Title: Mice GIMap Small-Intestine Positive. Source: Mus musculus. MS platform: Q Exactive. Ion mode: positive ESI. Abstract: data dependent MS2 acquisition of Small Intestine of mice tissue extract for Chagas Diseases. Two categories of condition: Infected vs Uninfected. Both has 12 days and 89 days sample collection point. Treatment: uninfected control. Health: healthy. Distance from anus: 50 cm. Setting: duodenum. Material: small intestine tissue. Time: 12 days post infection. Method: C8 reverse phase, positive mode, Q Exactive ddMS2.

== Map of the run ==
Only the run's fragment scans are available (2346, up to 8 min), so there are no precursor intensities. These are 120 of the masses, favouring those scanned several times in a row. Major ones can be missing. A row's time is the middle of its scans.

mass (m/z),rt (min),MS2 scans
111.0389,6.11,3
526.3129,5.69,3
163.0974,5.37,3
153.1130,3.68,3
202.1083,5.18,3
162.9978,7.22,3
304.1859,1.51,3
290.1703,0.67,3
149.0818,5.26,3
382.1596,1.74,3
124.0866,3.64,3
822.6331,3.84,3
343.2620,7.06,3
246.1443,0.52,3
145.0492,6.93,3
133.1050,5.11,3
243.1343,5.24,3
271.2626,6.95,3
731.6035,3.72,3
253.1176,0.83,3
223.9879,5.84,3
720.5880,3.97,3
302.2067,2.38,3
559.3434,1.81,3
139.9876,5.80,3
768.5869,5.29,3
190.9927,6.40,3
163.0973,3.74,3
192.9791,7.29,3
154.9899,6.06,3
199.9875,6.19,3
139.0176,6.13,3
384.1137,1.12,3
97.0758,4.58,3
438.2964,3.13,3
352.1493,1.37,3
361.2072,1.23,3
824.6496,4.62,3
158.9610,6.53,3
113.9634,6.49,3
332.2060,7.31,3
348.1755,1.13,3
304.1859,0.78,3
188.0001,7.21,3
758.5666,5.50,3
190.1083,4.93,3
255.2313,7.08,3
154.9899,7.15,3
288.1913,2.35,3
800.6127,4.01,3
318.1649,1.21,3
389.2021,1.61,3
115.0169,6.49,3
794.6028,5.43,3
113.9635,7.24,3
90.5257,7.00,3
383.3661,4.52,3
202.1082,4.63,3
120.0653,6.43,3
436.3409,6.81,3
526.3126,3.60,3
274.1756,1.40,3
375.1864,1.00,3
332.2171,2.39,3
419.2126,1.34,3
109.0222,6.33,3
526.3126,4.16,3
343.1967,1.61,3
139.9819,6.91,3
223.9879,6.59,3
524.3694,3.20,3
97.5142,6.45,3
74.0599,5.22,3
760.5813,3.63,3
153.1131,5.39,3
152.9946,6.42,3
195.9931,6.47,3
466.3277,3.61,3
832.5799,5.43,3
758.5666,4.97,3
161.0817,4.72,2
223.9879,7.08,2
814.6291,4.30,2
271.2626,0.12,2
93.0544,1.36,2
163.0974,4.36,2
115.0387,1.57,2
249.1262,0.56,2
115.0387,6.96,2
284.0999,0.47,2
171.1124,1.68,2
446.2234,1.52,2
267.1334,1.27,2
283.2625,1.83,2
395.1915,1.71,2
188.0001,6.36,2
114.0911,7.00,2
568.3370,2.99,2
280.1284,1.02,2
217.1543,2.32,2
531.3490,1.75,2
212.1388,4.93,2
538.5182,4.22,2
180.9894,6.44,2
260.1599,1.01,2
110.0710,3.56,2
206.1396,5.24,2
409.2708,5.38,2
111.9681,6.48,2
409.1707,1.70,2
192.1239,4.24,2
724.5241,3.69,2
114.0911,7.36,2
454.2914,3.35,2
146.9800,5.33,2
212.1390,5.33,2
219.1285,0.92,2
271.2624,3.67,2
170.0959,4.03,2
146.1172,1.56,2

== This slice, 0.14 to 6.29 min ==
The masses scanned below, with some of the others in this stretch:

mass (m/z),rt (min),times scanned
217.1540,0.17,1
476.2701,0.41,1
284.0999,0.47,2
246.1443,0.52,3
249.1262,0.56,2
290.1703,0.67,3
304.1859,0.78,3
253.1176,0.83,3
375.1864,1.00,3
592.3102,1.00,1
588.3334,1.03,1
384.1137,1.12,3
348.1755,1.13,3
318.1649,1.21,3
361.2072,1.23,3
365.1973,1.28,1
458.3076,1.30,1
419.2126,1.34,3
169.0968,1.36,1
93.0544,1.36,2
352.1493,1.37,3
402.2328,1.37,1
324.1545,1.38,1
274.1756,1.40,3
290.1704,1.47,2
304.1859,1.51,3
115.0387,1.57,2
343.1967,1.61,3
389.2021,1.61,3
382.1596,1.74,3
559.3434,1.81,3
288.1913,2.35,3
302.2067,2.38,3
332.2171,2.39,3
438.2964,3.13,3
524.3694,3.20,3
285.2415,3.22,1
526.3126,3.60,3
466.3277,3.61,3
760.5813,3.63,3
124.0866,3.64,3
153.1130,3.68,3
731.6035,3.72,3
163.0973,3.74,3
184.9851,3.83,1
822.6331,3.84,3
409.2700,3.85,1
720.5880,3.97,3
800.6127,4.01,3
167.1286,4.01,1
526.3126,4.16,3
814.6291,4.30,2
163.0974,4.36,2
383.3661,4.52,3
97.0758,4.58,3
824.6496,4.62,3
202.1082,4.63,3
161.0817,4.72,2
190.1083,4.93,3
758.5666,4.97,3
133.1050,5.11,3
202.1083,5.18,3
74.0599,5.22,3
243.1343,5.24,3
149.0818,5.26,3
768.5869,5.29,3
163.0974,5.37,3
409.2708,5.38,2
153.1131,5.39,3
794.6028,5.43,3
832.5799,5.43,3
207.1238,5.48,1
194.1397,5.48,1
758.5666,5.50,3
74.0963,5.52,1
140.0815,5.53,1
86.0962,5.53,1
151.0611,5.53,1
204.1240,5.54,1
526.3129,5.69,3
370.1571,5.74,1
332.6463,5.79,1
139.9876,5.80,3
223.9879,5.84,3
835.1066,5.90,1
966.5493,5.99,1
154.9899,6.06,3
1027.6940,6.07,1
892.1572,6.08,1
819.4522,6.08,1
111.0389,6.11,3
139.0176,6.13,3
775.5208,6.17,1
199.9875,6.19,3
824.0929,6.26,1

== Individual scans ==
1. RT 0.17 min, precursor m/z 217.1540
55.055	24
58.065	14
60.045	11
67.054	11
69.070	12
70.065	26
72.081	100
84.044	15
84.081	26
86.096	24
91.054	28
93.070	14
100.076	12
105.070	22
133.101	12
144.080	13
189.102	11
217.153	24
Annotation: Tentative composition C10H21N2O3+. (p = 0.54).
Fragment ions: m/z 217.153 C10H21N2O3+ precursor | m/z 105.070 C8H9+ | m/z 100.076 C5H10NO+ | m/z 93.070 C7H9+ | m/z 91.054 C7H7+ | m/z 86.096 C5H12N+ | m/z 84.081 C5H10N+ | m/z 84.044 C4H6NO+ | m/z 72.081 C4H10N+ | m/z 70.065 C4H8N+ | m/z 69.070 C5H9+ | m/z 67.054 C5H7+ | m/z 60.045 C2H6NO+ | m/z 58.065 C3H8N+ | m/z 55.055 C4H7+

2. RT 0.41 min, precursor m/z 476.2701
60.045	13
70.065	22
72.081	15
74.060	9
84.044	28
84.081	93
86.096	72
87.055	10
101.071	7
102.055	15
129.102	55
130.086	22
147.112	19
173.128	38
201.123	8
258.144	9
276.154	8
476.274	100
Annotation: Candidate ion formulas, none certain: C20H38N5O8+, score 0.50. Top candidate: [M+H]+ of C20H37N5O8. If C20H38N5O8+: assigned ions: 276.154 C11H22N3O5+, 258.144 C11H20N3O4+, 201.123 C9H17N2O3+, 173.128 C8H17N2O2+, 147.112 C6H15N2O2+, 130.086 C6H12NO2+, 129.102 C6H13N2O+, 102.055 C4H8NO2+, 101.071 C4H9N2O+, 87.055 C3H7N2O+, 86.096 C5H12N+, 84.081 C5H10N+, 84.044 C4H6NO+, 74.060 C3H8NO+, 72.081 C4H10N+, 70.065 C4H8N+, 60.045 C2H6NO+. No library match.

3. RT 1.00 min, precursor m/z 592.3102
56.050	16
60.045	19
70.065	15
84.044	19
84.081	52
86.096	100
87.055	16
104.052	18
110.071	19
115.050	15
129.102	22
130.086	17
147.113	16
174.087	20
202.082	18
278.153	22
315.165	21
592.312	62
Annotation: [M+H]+ of C24H45N7O8S; a weak lead is CCC(C)C(NC(=O)C(CO)NC(=O)C(N)CC(N)=O)C(=O)NC(CCSC)C(=O)NC(CCCCN)C(=O)O or something close to it. (p = 0.51).
Structure candidates for C24H45N7O8S [M+H]+, most likely first: CCC(C)C(NC(=O)C(CO)NC(=O)C(N)CC(N)=O)C(=O)NC(CCSC)C(=O)NC(CCCCN)C(=O)O (0.26) | something else (0.74)
Fragment ions: m/z 592.312 C24H46N7O8S+ precursor | m/z 315.165 C13H23N4O5+ | m/z 202.082 C7H12N3O4+ | m/z 174.087 C6H12N3O3+ | m/z 147.113 C6H15N2O2+ | m/z 130.086 C6H12NO2+ | m/z 129.102 C6H13N2O+ | m/z 115.050 C4H7N2O2+ | m/z 110.071 C5H8N3+ | m/z 104.052 C4H10NS+ | m/z 87.055 C3H7N2O+ | m/z 86.096 C5H12N+ | m/z 84.081 C5H10N+ | m/z 84.044 C4H6NO+ | m/z 70.065 C4H8N+ | m/z 60.045 C2H6NO+ | m/z 56.050 C3H6N+

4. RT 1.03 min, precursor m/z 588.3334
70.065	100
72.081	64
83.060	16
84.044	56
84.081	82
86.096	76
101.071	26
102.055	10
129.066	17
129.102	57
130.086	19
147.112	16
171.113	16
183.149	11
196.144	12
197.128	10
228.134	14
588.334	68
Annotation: Low-mass fragments fit 171.113 C8H15N2O2+, 147.112 C6H15N2O2+, 130.086 C6H12NO2+, 129.102 C6H13N2O+, 129.066 C5H9N2O2+, 102.055 C4H8NO2+, 101.071 C4H9N2O+, 86.096 C5H12N+, 84.081 C5H10N+, 84.044 C4H6NO+, 83.060 C4H7N2+, 72.081 C4H10N+, 70.065 C4H8N+. Possible markers: 86.096 (leucine or isoleucine immonium), 84.081 (lysine or pipecolate immonium), 84.044 (glutamate or glutamine fragment). No confident formula. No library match.

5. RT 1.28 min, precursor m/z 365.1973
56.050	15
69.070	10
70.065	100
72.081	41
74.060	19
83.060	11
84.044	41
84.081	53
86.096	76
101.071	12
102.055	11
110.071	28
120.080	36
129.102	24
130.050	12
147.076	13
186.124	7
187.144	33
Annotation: Low-mass fragments fit 147.076 C5H11N2O3+, 130.050 C5H8NO3+, 129.102 C6H13N2O+, 120.080 C8H10N+, 110.071 C5H8N3+, 102.055 C4H8NO2+, 101.071 C4H9N2O+, 86.096 C5H12N+, 84.081 C5H10N+, 84.044 C4H6NO+, 83.060 C4H7N2+, 74.060 C3H8NO+, 72.081 C4H10N+, 70.065 C4H8N+, 69.070 C5H9+, 56.050 C3H6N+. Possible markers: 120.080 (phenylalanine immonium), 110.071 (histidine immonium), 86.096 (leucine or isoleucine immonium). No confident formula. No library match.

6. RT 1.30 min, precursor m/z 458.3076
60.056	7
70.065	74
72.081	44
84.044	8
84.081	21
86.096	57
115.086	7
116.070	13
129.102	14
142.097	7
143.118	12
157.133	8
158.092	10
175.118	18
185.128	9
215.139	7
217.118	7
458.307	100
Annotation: Ion C20H40N7O5+, likely [M+H]+ of C20H39N7O5; structure open. (p = 0.93).
Fragment ions: m/z 458.307 C20H40N7O5+ precursor | m/z 217.118 C9H17N2O4+ | m/z 215.139 C10H19N2O3+ | m/z 185.128 C9H17N2O2+ | m/z 175.118 C6H15N4O2+ | m/z 158.092 C6H12N3O2+ | m/z 157.133 C8H17N2O+ | m/z 143.118 C7H15N2O+ | m/z 142.097 C6H12N3O+ | m/z 129.102 C6H13N2O+ | m/z 116.070 C5H10NO2+ | m/z 115.086 C5H11N2O+ | m/z 86.096 C5H12N+ | m/z 84.081 C5H10N+ | m/z 84.044 C4H6NO+ | m/z 72.081 C4H10N+ | m/z 70.065 C4H8N+

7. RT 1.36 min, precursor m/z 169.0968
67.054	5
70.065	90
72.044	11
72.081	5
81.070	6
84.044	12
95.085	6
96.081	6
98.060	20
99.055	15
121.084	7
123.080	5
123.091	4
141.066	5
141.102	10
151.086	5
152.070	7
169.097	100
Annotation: The ion is C8H13N2O2+. (p = 0.99).
Fragment ions: m/z 169.097 C8H13N2O2+ precursor | m/z 152.070 C8H10NO2+ (loss of NH3) | m/z 151.086 C8H11N2O+ (loss of H2O) | m/z 141.102 C7H13N2O+ (loss of CO) | m/z 141.066 C6H9N2O2+ (loss of C2H4) | m/z 123.091 C7H11N2+ (loss of CH2O2) | m/z 99.055 C4H7N2O+ (loss of C4H6O) | m/z 98.060 C5H8NO+ (loss of C3H5NO) | m/z 96.081 C6H10N+ (loss of C2H3NO2) | m/z 95.085 C7H11+ (loss of CH2N2O2) | m/z 84.044 C4H6NO+ (loss of C4H7NO) | m/z 81.070 C6H9+ (loss of C2H4N2O2) | m/z 72.081 C4H10N+ (loss of C4H3NO2) | m/z 72.044 C3H6NO+ (loss of C5H7NO) | m/z 70.065 C4H8N+ (loss of C4H5NO2) | m/z 67.054 C5H7+

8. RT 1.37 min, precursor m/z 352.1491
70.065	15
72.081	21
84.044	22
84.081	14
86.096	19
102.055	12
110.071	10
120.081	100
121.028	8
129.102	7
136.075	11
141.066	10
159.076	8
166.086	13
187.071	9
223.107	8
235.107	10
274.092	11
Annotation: Ion C16H22N3O6+, likely [M+H]+ of C16H21N3O6; structure open. (p = 0.97).
Structure candidates for C16H21N3O6 [M+H]+, most likely first: Gly-Phe-Glu, NCC(=O)NC(Cc1ccccc1)C(=O)NC(CCC(=O)O)C(=O)O (0.07) | Phe-Glu-Gly, NC(Cc1ccccc1)C(=O)NC(CCC(=O)O)C(=O)NCC(=O)O (0.04) | something else (0.89)
Fragment ions: m/z 235.107 C12H15N2O3+ | m/z 223.107 C11H15N2O3+ | m/z 187.071 C7H11N2O4+ | m/z 166.086 C9H12NO2+ | m/z 159.076 C6H11N2O3+ | m/z 141.066 C6H9N2O2+ | m/z 136.075 C8H10NO+ | m/z 129.102 C6H13N2O+ | m/z 121.028 C7H5O2+ | m/z 120.081 C8H10N+ | m/z 110.071 C5H8N3+ | m/z 102.055 C4H8NO2+ | m/z 86.096 C5H12N+ | m/z 84.081 C5H10N+ | m/z 84.044 C4H6NO+ | m/z 72.081 C4H10N+ | m/z 70.065 C4H8N+

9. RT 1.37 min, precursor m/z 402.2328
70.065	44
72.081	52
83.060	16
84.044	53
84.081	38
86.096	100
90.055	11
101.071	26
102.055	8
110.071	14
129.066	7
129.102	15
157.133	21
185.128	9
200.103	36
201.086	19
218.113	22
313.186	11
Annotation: Ion C17H32N5O6+, likely [M+H]+ of C17H31N5O6; structure open. (p = 0.98).
Fragment ions: m/z 313.186 C14H25N4O4+ (loss of C3H7NO2) | m/z 218.113 C8H16N3O4+ | m/z 201.086 C8H13N2O4+ | m/z 200.103 C8H14N3O3+ | m/z 185.128 C9H17N2O2+ | m/z 157.133 C8H17N2O+ | m/z 129.102 C6H13N2O+ | m/z 129.066 C5H9N2O2+ | m/z 110.071 C5H8N3+ | m/z 102.055 C4H8NO2+ | m/z 101.071 C4H9N2O+ | m/z 90.055 C3H8NO2+ | m/z 86.096 C5H12N+ | m/z 84.081 C5H10N+ | m/z 84.044 C4H6NO+ | m/z 83.060 C4H7N2+ | m/z 72.081 C4H10N+ | m/z 70.065 C4H8N+

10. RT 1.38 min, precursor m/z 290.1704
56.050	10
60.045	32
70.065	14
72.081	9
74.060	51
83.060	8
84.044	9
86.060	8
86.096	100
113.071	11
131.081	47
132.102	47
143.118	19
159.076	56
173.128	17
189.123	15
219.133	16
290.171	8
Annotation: Ion C12H24N3O5+, likely [M+H]+ of C12H23N3O5; structure open. (p = 0.98). Likely class: Carboxylic acids and derivatives.
Structure candidates for C12H23N3O5 [M+H]+, most likely first: Thr-Gly-Leu, CC(C)CC(NC(=O)CNC(=O)C(N)C(C)O)C(=O)O (0.29) | Thr-Gly-Ile, CCC(C)C(NC(=O)CNC(=O)C(N)C(C)O)C(=O)O (0.13) | something else (0.58)
Fragment ions: m/z 290.171 C12H24N3O5+ precursor | m/z 219.133 C9H19N2O4+ (loss of C3H5NO) | m/z 189.123 C8H17N2O3+ | m/z 173.128 C8H17N2O2+ | m/z 159.076 C6H11N2O3+ | m/z 143.118 C7H15N2O+ | m/z 132.102 C6H14NO2+ | m/z 131.081 C5H11N2O2+ | m/z 113.071 C5H9N2O+ | m/z 86.096 C5H12N+ | m/z 86.060 C4H8NO+ | m/z 84.044 C4H6NO+ | m/z 83.060 C4H7N2+ | m/z 74.060 C3H8NO+ | m/z 72.081 C4H10N+ | m/z 70.065 C4H8N+ | m/z 60.045 C2H6NO+ | m/z 56.050 C3H6N+

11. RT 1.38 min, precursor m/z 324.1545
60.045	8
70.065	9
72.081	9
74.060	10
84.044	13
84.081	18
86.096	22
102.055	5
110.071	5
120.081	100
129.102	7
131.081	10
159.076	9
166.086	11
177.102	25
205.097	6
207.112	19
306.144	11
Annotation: Ion C15H22N3O5+, likely [M+H]+ of C15H21N3O5; structure open. (p = 0.99).
Structure candidates for C15H21N3O5 [M+H]+, most likely first: Gly-Phe-Thr, CC(O)C(NC(=O)C(Cc1ccccc1)NC(=O)CN)C(=O)O (0.30) | something else (0.70)
Fragment ions: m/z 306.144 C15H20N3O4+ (loss of H2O) | m/z 207.112 C11H15N2O2+ | m/z 205.097 C11H13N2O2+ | m/z 177.102 C10H13N2O+ | m/z 166.086 C9H12NO2+ | m/z 159.076 C6H11N2O3+ | m/z 131.081 C5H11N2O2+ | m/z 129.102 C6H13N2O+ | m/z 120.081 C8H10N+ | m/z 110.071 C5H8N3+ | m/z 102.055 C4H8NO2+ | m/z 86.096 C5H12N+ | m/z 84.081 C5H10N+ | m/z 84.044 C4H6NO+ | m/z 74.060 C3H8NO+ | m/z 72.081 C4H10N+ | m/z 70.065 C4H8N+ | m/z 60.045 C2H6NO+

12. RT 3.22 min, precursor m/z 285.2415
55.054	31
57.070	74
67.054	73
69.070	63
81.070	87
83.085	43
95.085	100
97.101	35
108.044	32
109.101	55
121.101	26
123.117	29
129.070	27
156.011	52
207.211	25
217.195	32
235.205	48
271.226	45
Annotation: Low-mass fragments fit 123.117 C9H15+, 109.101 C8H13+, 97.101 C7H13+, 95.085 C7H11+, 83.085 C6H11+, 81.070 C6H9+, 69.070 C5H9+, 67.054 C5H7+, 57.070 C4H9+, 55.054 C4H7+. No confident formula. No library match.

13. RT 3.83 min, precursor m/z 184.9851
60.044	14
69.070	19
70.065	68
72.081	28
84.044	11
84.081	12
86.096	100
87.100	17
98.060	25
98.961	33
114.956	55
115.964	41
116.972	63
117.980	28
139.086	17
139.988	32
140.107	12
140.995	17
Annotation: Likely inorganic or metal-containing ion. A better scan would help confirm this. (p = 0.78)

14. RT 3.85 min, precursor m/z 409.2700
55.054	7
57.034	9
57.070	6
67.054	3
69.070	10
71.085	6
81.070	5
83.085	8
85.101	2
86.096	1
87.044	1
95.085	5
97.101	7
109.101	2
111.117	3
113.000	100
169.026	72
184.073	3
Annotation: Ion C20H42O6P+, likely [M+H]+ of C20H41O6P; structure open. (p = 0.90).
Structure candidates for C20H41O6P [M+H]+, most likely first: CCCCCCCCCCCCCCCC1OCC(COP(=O)(O)OC)O1 (in silico) (0.19) | something else (0.81)
Fragment ions: m/z 169.026 C4H10O5P+ | m/z 113.000 CH6O4P+ | m/z 97.101 C7H13+ | m/z 95.085 C7H11+ | m/z 83.085 C6H11+ | m/z 81.070 C6H9+ | m/z 71.085 C5H11+ | m/z 69.070 C5H9+ | m/z 57.070 C4H9+ | m/z 57.034 C3H5O+ | m/z 55.054 C4H7+

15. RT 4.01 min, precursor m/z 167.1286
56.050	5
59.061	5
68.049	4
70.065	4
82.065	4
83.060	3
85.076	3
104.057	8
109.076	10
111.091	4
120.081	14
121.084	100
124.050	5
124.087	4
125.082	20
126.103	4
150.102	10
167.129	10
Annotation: The ion is C8H15N4+. Some main peaks are unassigned, so the spectrum may be mixed.

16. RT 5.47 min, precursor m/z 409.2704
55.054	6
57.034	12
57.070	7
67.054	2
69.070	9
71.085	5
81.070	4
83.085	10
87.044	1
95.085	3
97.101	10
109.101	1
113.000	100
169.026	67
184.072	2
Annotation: Ion C20H42O6P+, likely [M+H]+ of C20H41O6P; structure open. (p = 0.90).
Structure candidates for C20H41O6P [M+H]+, most likely first: CCCCCCCCCCCCCCCC1OCC(COP(=O)(O)OC)O1 (in silico) (0.19) | something else (0.81)
Fragment ions: m/z 169.026 C4H10O5P+ | m/z 113.000 CH6O4P+ | m/z 97.101 C7H13+ | m/z 83.085 C6H11+ | m/z 81.070 C6H9+ | m/z 71.085 C5H11+ | m/z 69.070 C5H9+ | m/z 57.070 C4H9+ | m/z 57.034 C3H5O+ | m/z 55.054 C4H7+

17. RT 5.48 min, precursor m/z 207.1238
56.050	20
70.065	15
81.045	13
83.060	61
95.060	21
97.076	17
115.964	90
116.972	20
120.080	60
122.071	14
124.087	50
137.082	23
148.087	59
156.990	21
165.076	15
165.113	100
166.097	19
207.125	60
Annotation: Mass differences fit C2H2O to 165.113, C3H6 to 165.076. Low-mass fragments fit 166.097 C8H12N3O+, 165.113 C8H13N4+, 148.087 C8H10N3+, 137.082 C6H9N4+, 124.087 C6H10N3+, 122.071 C6H8N3+, 120.080 C8H10N+, 97.076 C5H9N2+, 95.060 C5H7N2+, 83.060 C4H7N2+, 81.045 C4H5N2+, 70.065 C4H8N+, 56.050 C3H6N+. Possible markers: 120.080 (phenylalanine immonium). No confident formula. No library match.

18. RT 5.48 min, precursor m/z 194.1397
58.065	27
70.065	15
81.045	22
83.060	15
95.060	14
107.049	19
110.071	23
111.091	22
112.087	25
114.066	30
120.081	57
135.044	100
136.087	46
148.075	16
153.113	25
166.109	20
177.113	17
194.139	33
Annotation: Tentative composition C9H16N5+. (p = 0.71).
Fragment ions: m/z 194.139 C9H16N5+ precursor | m/z 166.109 C7H12N5+ (loss of C2H4) | m/z 153.113 C7H13N4+ (loss of C2H3N) | m/z 136.087 C7H10N3+ (loss of C2H6N2) | m/z 112.087 C5H10N3+ (loss of C4H6N2) | m/z 111.091 C6H11N2+ (loss of C3H5N3) | m/z 110.071 C5H8N3+ (loss of C4H8N2) | m/z 95.060 C5H7N2+ (loss of C4H9N3) | m/z 83.060 C4H7N2+ | m/z 81.045 C4H5N2+ | m/z 70.065 C4H8N+ | m/z 58.065 C3H8N+

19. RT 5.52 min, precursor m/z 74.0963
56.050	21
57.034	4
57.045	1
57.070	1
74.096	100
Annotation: Tentative composition C4H12N+.

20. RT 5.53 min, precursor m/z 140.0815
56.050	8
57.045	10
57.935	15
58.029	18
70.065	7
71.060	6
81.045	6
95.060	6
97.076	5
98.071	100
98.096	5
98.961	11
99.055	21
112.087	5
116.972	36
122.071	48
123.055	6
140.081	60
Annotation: Ion C6H10N3O+, likely [M+H]+ of C6H9N3O; structure open. (p = 0.85).
Fragment ions: m/z 140.081 C6H10N3O+ precursor | m/z 123.055 C6H7N2O+ (loss of NH3) | m/z 122.071 C6H8N3+ (loss of H2O) | m/z 112.087 C5H10N3+ (loss of CO) | m/z 99.055 C4H7N2O+ (loss of C2H3N) | m/z 98.071 C4H8N3+ (loss of C2H2O) | m/z 97.076 C5H9N2+ (loss of HNCO) | m/z 95.060 C5H7N2+ (loss of CH3NO) | m/z 81.045 C4H5N2+ (loss of C2H5NO) | m/z 71.060 C3H7N2+ (loss of C3H3NO) | m/z 70.065 C4H8N+ (loss of C2H2N2O) | m/z 58.029 C2H4NO+ (loss of C4H6N2) | m/z 57.045 C2H5N2+ (loss of C4H5NO) | m/z 56.050 C3H6N+ (loss of C3H4N2O)

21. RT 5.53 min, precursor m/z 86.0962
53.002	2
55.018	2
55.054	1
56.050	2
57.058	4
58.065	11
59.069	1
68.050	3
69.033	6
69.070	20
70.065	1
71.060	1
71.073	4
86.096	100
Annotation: Ion C5H12N+, likely [M+H]+ of C5H11N; structure open. (p = 0.78).
Structure candidates for C5H11N [M+H]+, most likely first: pentan-3-imine, CCC(=N)CC (0.06) | pentan-2-imine, CCCC(C)=N (0.04) | something else (0.90)
Fragment ions: m/z 86.096 C5H12N+ precursor | m/z 70.065 C4H8N+ (loss of CH4) | m/z 69.070 C5H9+ (loss of NH3) | m/z 58.065 C3H8N+ (loss of C2H4) | m/z 56.050 C3H6N+ (loss of C2H6)

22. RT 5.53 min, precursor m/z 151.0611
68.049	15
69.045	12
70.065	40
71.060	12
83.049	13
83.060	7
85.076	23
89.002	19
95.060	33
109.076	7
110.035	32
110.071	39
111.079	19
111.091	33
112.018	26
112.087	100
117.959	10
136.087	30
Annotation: Tentative composition C6H7N4O+. A better scan would help confirm this. Some main peaks are unassigned, so the spectrum may be mixed.

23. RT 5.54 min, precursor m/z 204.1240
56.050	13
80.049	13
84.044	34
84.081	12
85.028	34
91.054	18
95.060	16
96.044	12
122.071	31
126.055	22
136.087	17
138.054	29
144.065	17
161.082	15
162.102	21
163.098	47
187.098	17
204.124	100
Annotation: Tentative composition C10H14N5+. (p = 0.80).
Fragment ions: m/z 204.124 C10H14N5+ precursor | m/z 163.098 C8H11N4+ (loss of C2H3N) | m/z 162.102 C9H12N3+ (loss of CH2N2) | m/z 161.082 C8H9N4+ (loss of C2H5N) | m/z 136.087 C7H10N3+ (loss of C3H4N2) | m/z 122.071 C6H8N3+ (loss of C4H6N2) | m/z 95.060 C5H7N2+ | m/z 91.054 C7H7+ | m/z 84.081 C5H10N+ | m/z 80.049 C5H6N+ | m/z 56.050 C3H6N+

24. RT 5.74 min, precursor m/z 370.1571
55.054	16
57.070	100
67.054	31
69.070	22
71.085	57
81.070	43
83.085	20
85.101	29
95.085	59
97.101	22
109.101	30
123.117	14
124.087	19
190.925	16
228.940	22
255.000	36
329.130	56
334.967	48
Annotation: Low-mass fragments fit 124.087 C6H10N3+, 123.117 C9H15+, 109.101 C8H13+, 97.101 C7H13+, 95.085 C7H11+, 85.101 C6H13+, 83.085 C6H11+, 81.070 C6H9+, 71.085 C5H11+, 69.070 C5H9+, 67.054 C5H7+, 57.070 C4H9+, 55.054 C4H7+. Candidate ion formulas, none certain: C20H24N3O2S+, score 0.50. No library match.

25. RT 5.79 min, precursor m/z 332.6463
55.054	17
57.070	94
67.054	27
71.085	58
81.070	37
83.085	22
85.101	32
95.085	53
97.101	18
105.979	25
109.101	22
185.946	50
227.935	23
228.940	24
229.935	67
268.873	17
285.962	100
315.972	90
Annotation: Low-mass fragments fit 109.101 C8H13+, 97.101 C7H13+, 95.085 C7H11+, 85.101 C6H13+, 83.085 C6H11+, 81.070 C6H9+, 71.085 C5H11+, 67.054 C5H7+, 57.070 C4H9+, 55.054 C4H7+. No confident formula. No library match.

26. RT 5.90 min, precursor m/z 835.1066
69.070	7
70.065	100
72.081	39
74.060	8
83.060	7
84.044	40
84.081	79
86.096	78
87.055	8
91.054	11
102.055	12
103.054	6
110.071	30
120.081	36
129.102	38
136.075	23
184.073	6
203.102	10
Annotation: Low-mass fragments fit 136.075 C8H10NO+, 129.102 C6H13N2O+, 120.081 C8H10N+, 110.071 C5H8N3+, 103.054 C8H7+, 102.055 C4H8NO2+, 91.054 C7H7+, 87.055 C3H7N2O+, 86.096 C5H12N+, 84.081 C5H10N+, 84.044 C4H6NO+, 83.060 C4H7N2+, 74.060 C3H8NO+, 72.081 C4H10N+, 70.065 C4H8N+, 69.070 C5H9+. Possible markers: 136.075 (tyrosine immonium), 120.081 (phenylalanine immonium), 110.071 (histidine immonium). No confident formula. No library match.

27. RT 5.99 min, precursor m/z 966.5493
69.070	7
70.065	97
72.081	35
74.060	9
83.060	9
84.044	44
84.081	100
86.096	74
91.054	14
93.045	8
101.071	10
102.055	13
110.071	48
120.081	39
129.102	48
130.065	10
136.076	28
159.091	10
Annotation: Low-mass fragments fit 159.091 C10H11N2+, 136.076 C8H10NO+, 130.065 C9H8N+, 129.102 C6H13N2O+, 120.081 C8H10N+, 110.071 C5H8N3+, 102.055 C4H8NO2+, 101.071 C4H9N2O+, 93.045 C5H5N2+, 91.054 C7H7+, 86.096 C5H12N+, 84.081 C5H10N+, 84.044 C4H6NO+, 83.060 C4H7N2+, 74.060 C3H8NO+, 72.081 C4H10N+, 70.065 C4H8N+, 69.070 C5H9+. Possible markers: 136.076 (tyrosine immonium), 120.081 (phenylalanine immonium), 110.071 (histidine immonium). No confident formula. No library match.

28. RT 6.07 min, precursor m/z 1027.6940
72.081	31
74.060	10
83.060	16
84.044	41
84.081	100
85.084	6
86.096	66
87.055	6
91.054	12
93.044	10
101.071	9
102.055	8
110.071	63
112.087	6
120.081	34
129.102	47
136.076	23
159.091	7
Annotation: Low-mass fragments fit 159.091 C10H11N2+, 136.076 C8H10NO+, 129.102 C6H13N2O+, 120.081 C8H10N+, 112.087 C5H10N3+, 110.071 C5H8N3+, 102.055 C4H8NO2+, 101.071 C4H9N2O+, 93.044 C5H5N2+, 91.054 C7H7+, 87.055 C3H7N2O+, 86.096 C5H12N+, 84.081 C5H10N+, 84.044 C4H6NO+, 83.060 C4H7N2+, 74.060 C3H8NO+, 72.081 C4H10N+. Possible markers: 136.076 (tyrosine immonium), 120.081 (phenylalanine immonium), 110.071 (histidine immonium). No confident formula. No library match.

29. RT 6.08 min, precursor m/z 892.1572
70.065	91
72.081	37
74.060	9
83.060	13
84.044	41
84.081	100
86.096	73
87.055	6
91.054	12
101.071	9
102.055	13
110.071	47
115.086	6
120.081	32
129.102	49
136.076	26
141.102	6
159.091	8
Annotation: Low-mass fragments fit 159.091 C10H11N2+, 141.102 C7H13N2O+, 136.076 C8H10NO+, 129.102 C6H13N2O+, 120.081 C8H10N+, 115.086 C5H11N2O+, 110.071 C5H8N3+, 102.055 C4H8NO2+, 101.071 C4H9N2O+, 91.054 C7H7+, 87.055 C3H7N2O+, 86.096 C5H12N+, 84.081 C5H10N+, 84.044 C4H6NO+, 83.060 C4H7N2+, 74.060 C3H8NO+, 72.081 C4H10N+, 70.065 C4H8N+. Possible markers: 136.076 (tyrosine immonium), 120.081 (phenylalanine immonium), 110.071 (histidine immonium). No confident formula. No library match.

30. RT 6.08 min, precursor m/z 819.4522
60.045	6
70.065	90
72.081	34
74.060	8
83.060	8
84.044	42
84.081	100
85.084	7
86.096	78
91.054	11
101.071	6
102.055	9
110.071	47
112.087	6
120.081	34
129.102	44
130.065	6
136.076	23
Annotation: Low-mass fragments fit 136.076 C8H10NO+, 130.065 C9H8N+, 129.102 C6H13N2O+, 120.081 C8H10N+, 112.087 C5H10N3+, 110.071 C5H8N3+, 102.055 C4H8NO2+, 101.071 C4H9N2O+, 91.054 C7H7+, 86.096 C5H12N+, 84.081 C5H10N+, 84.044 C4H6NO+, 83.060 C4H7N2+, 74.060 C3H8NO+, 72.081 C4H10N+, 70.065 C4H8N+, 60.045 C2H6NO+. Possible markers: 136.076 (tyrosine immonium), 120.081 (phenylalanine immonium), 110.071 (histidine immonium). No confident formula. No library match.

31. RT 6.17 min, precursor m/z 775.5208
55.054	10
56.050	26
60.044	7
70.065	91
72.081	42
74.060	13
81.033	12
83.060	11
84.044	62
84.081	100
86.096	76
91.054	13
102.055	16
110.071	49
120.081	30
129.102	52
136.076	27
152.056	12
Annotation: Low-mass fragments fit 136.076 C8H10NO+, 129.102 C6H13N2O+, 120.081 C8H10N+, 110.071 C5H8N3+, 102.055 C4H8NO2+, 91.054 C7H7+, 86.096 C5H12N+, 84.081 C5H10N+, 84.044 C4H6NO+, 83.060 C4H7N2+, 81.033 C5H5O+, 74.060 C3H8NO+, 72.081 C4H10N+, 70.065 C4H8N+, 60.044 C2H6NO+, 56.050 C3H6N+, 55.054 C4H7+. Possible markers: 136.076 (tyrosine immonium), 120.081 (phenylalanine immonium), 110.071 (histidine immonium). No confident formula. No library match.

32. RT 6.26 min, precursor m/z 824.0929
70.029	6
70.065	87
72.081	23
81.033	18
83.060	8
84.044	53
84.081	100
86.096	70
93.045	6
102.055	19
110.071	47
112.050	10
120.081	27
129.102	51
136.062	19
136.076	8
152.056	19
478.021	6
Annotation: Low-mass fragments fit 136.076 C8H10NO+, 136.062 C5H6N5+, 129.102 C6H13N2O+, 120.081 C8H10N+, 112.050 C4H6N3O+, 110.071 C5H8N3+, 102.055 C4H8NO2+, 93.045 C5H5N2+, 86.096 C5H12N+, 84.081 C5H10N+, 84.044 C4H6NO+, 83.060 C4H7N2+, 81.033 C5H5O+, 72.081 C4H10N+, 70.065 C4H8N+, 70.029 C3H4NO+. Possible markers: 136.062 (protonated adenine), 120.081 (phenylalanine immonium), 110.071 (histidine immonium). No confident formula. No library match.

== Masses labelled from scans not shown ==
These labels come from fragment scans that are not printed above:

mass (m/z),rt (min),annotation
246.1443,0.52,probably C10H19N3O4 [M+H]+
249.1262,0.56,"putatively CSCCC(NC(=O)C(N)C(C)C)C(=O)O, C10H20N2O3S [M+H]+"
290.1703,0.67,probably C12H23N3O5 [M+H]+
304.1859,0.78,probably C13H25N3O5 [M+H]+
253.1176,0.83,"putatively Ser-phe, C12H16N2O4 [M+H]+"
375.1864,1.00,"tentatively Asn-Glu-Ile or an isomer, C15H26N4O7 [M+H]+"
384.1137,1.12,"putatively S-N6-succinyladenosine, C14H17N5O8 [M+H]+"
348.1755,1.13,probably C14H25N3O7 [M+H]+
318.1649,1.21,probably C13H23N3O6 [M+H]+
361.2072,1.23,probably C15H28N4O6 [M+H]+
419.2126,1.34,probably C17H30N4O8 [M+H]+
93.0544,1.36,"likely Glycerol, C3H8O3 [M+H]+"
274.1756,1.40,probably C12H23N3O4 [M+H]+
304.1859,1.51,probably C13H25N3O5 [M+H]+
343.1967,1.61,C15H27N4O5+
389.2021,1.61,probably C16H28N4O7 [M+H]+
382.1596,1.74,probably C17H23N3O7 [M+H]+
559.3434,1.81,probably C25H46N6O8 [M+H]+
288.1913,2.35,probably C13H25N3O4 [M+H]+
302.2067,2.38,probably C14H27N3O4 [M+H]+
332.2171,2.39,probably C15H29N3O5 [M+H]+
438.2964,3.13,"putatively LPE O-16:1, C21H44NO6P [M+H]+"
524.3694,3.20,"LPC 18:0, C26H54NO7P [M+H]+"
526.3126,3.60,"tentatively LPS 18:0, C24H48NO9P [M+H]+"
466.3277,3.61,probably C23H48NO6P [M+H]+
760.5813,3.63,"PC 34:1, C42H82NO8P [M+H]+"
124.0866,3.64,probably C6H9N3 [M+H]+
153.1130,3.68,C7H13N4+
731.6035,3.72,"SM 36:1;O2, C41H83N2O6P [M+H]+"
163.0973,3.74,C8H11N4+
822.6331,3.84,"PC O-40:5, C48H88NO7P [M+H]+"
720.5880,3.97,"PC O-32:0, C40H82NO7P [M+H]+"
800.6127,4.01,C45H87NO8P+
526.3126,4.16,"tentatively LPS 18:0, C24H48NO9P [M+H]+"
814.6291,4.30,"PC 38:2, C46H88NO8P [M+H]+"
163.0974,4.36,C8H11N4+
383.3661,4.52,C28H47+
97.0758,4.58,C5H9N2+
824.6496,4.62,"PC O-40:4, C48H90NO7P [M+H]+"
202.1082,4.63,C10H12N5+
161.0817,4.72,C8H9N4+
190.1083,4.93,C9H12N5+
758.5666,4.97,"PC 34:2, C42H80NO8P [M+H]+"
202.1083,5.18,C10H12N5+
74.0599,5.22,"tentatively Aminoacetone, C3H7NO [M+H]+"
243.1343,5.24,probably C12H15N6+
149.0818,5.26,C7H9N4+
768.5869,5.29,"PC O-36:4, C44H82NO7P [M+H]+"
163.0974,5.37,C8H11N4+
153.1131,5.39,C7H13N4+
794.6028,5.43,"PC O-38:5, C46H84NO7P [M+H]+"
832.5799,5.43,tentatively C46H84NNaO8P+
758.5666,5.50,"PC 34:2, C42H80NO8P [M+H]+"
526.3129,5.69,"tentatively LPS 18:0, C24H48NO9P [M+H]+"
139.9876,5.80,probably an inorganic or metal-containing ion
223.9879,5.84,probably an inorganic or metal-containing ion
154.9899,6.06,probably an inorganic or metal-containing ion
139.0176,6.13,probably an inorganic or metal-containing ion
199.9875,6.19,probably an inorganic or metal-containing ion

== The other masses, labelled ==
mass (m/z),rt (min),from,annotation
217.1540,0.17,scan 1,tentatively C10H21N2O3+
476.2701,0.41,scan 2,unlabelled
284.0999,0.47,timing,probably [M+K]+ of the molecule that gives 246.1443 (C10H19N3O4)
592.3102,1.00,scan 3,"tentatively CCC(C)C(NC(=O)C(CO)NC(=O)C(N)CC(N)=O)C(=O)NC(CCSC)C(=O)NC(CCCCN)C(=O)O or an isomer, C24H45N7O8S [M+H]+"
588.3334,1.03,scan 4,unlabelled
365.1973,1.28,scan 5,unlabelled
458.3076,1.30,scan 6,probably C20H39N7O5 [M+H]+
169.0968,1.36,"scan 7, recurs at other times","C8H13N2O2+ (perhaps background, or a peak's tail)"
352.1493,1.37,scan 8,probably C16H21N3O6 [M+H]+
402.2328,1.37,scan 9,probably C17H31N5O6 [M+H]+
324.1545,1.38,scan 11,probably C15H21N3O5 [M+H]+
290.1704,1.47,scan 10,probably C12H23N3O5 [M+H]+
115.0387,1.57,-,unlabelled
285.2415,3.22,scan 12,unlabelled
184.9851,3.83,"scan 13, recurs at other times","probably an inorganic or metal-containing ion (perhaps background, or a peak's tail)"
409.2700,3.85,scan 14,probably C20H41O6P [M+H]+
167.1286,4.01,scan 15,probably C8H15N4+ (the spectrum may be mixed)
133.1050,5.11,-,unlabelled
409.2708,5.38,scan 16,probably C20H41O6P [M+H]+
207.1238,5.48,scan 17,unlabelled
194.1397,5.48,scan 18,tentatively C9H16N5+
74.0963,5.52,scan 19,tentatively C4H12N+
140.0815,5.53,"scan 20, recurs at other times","probably C6H9N3O [M+H]+ (perhaps background, or a peak's tail)"
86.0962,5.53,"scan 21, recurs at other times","probably C5H11N [M+H]+ (perhaps background, or a peak's tail)"
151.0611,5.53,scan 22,tentatively C6H7N4O+ (the spectrum may be mixed)
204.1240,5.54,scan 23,tentatively C10H14N5+
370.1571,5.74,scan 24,unlabelled
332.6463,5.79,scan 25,unlabelled
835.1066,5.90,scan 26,unlabelled
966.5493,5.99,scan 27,unlabelled
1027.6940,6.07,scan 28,unlabelled
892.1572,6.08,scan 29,unlabelled
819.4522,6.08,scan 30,unlabelled
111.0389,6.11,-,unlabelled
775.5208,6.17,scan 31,unlabelled
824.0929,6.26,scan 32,unlabelled

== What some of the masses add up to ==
- At 0.52 min, 2 masses probably come from one molecule, C10H19N3O4: 246.1443 [M+H]+ and 284.0999 [M+K]+.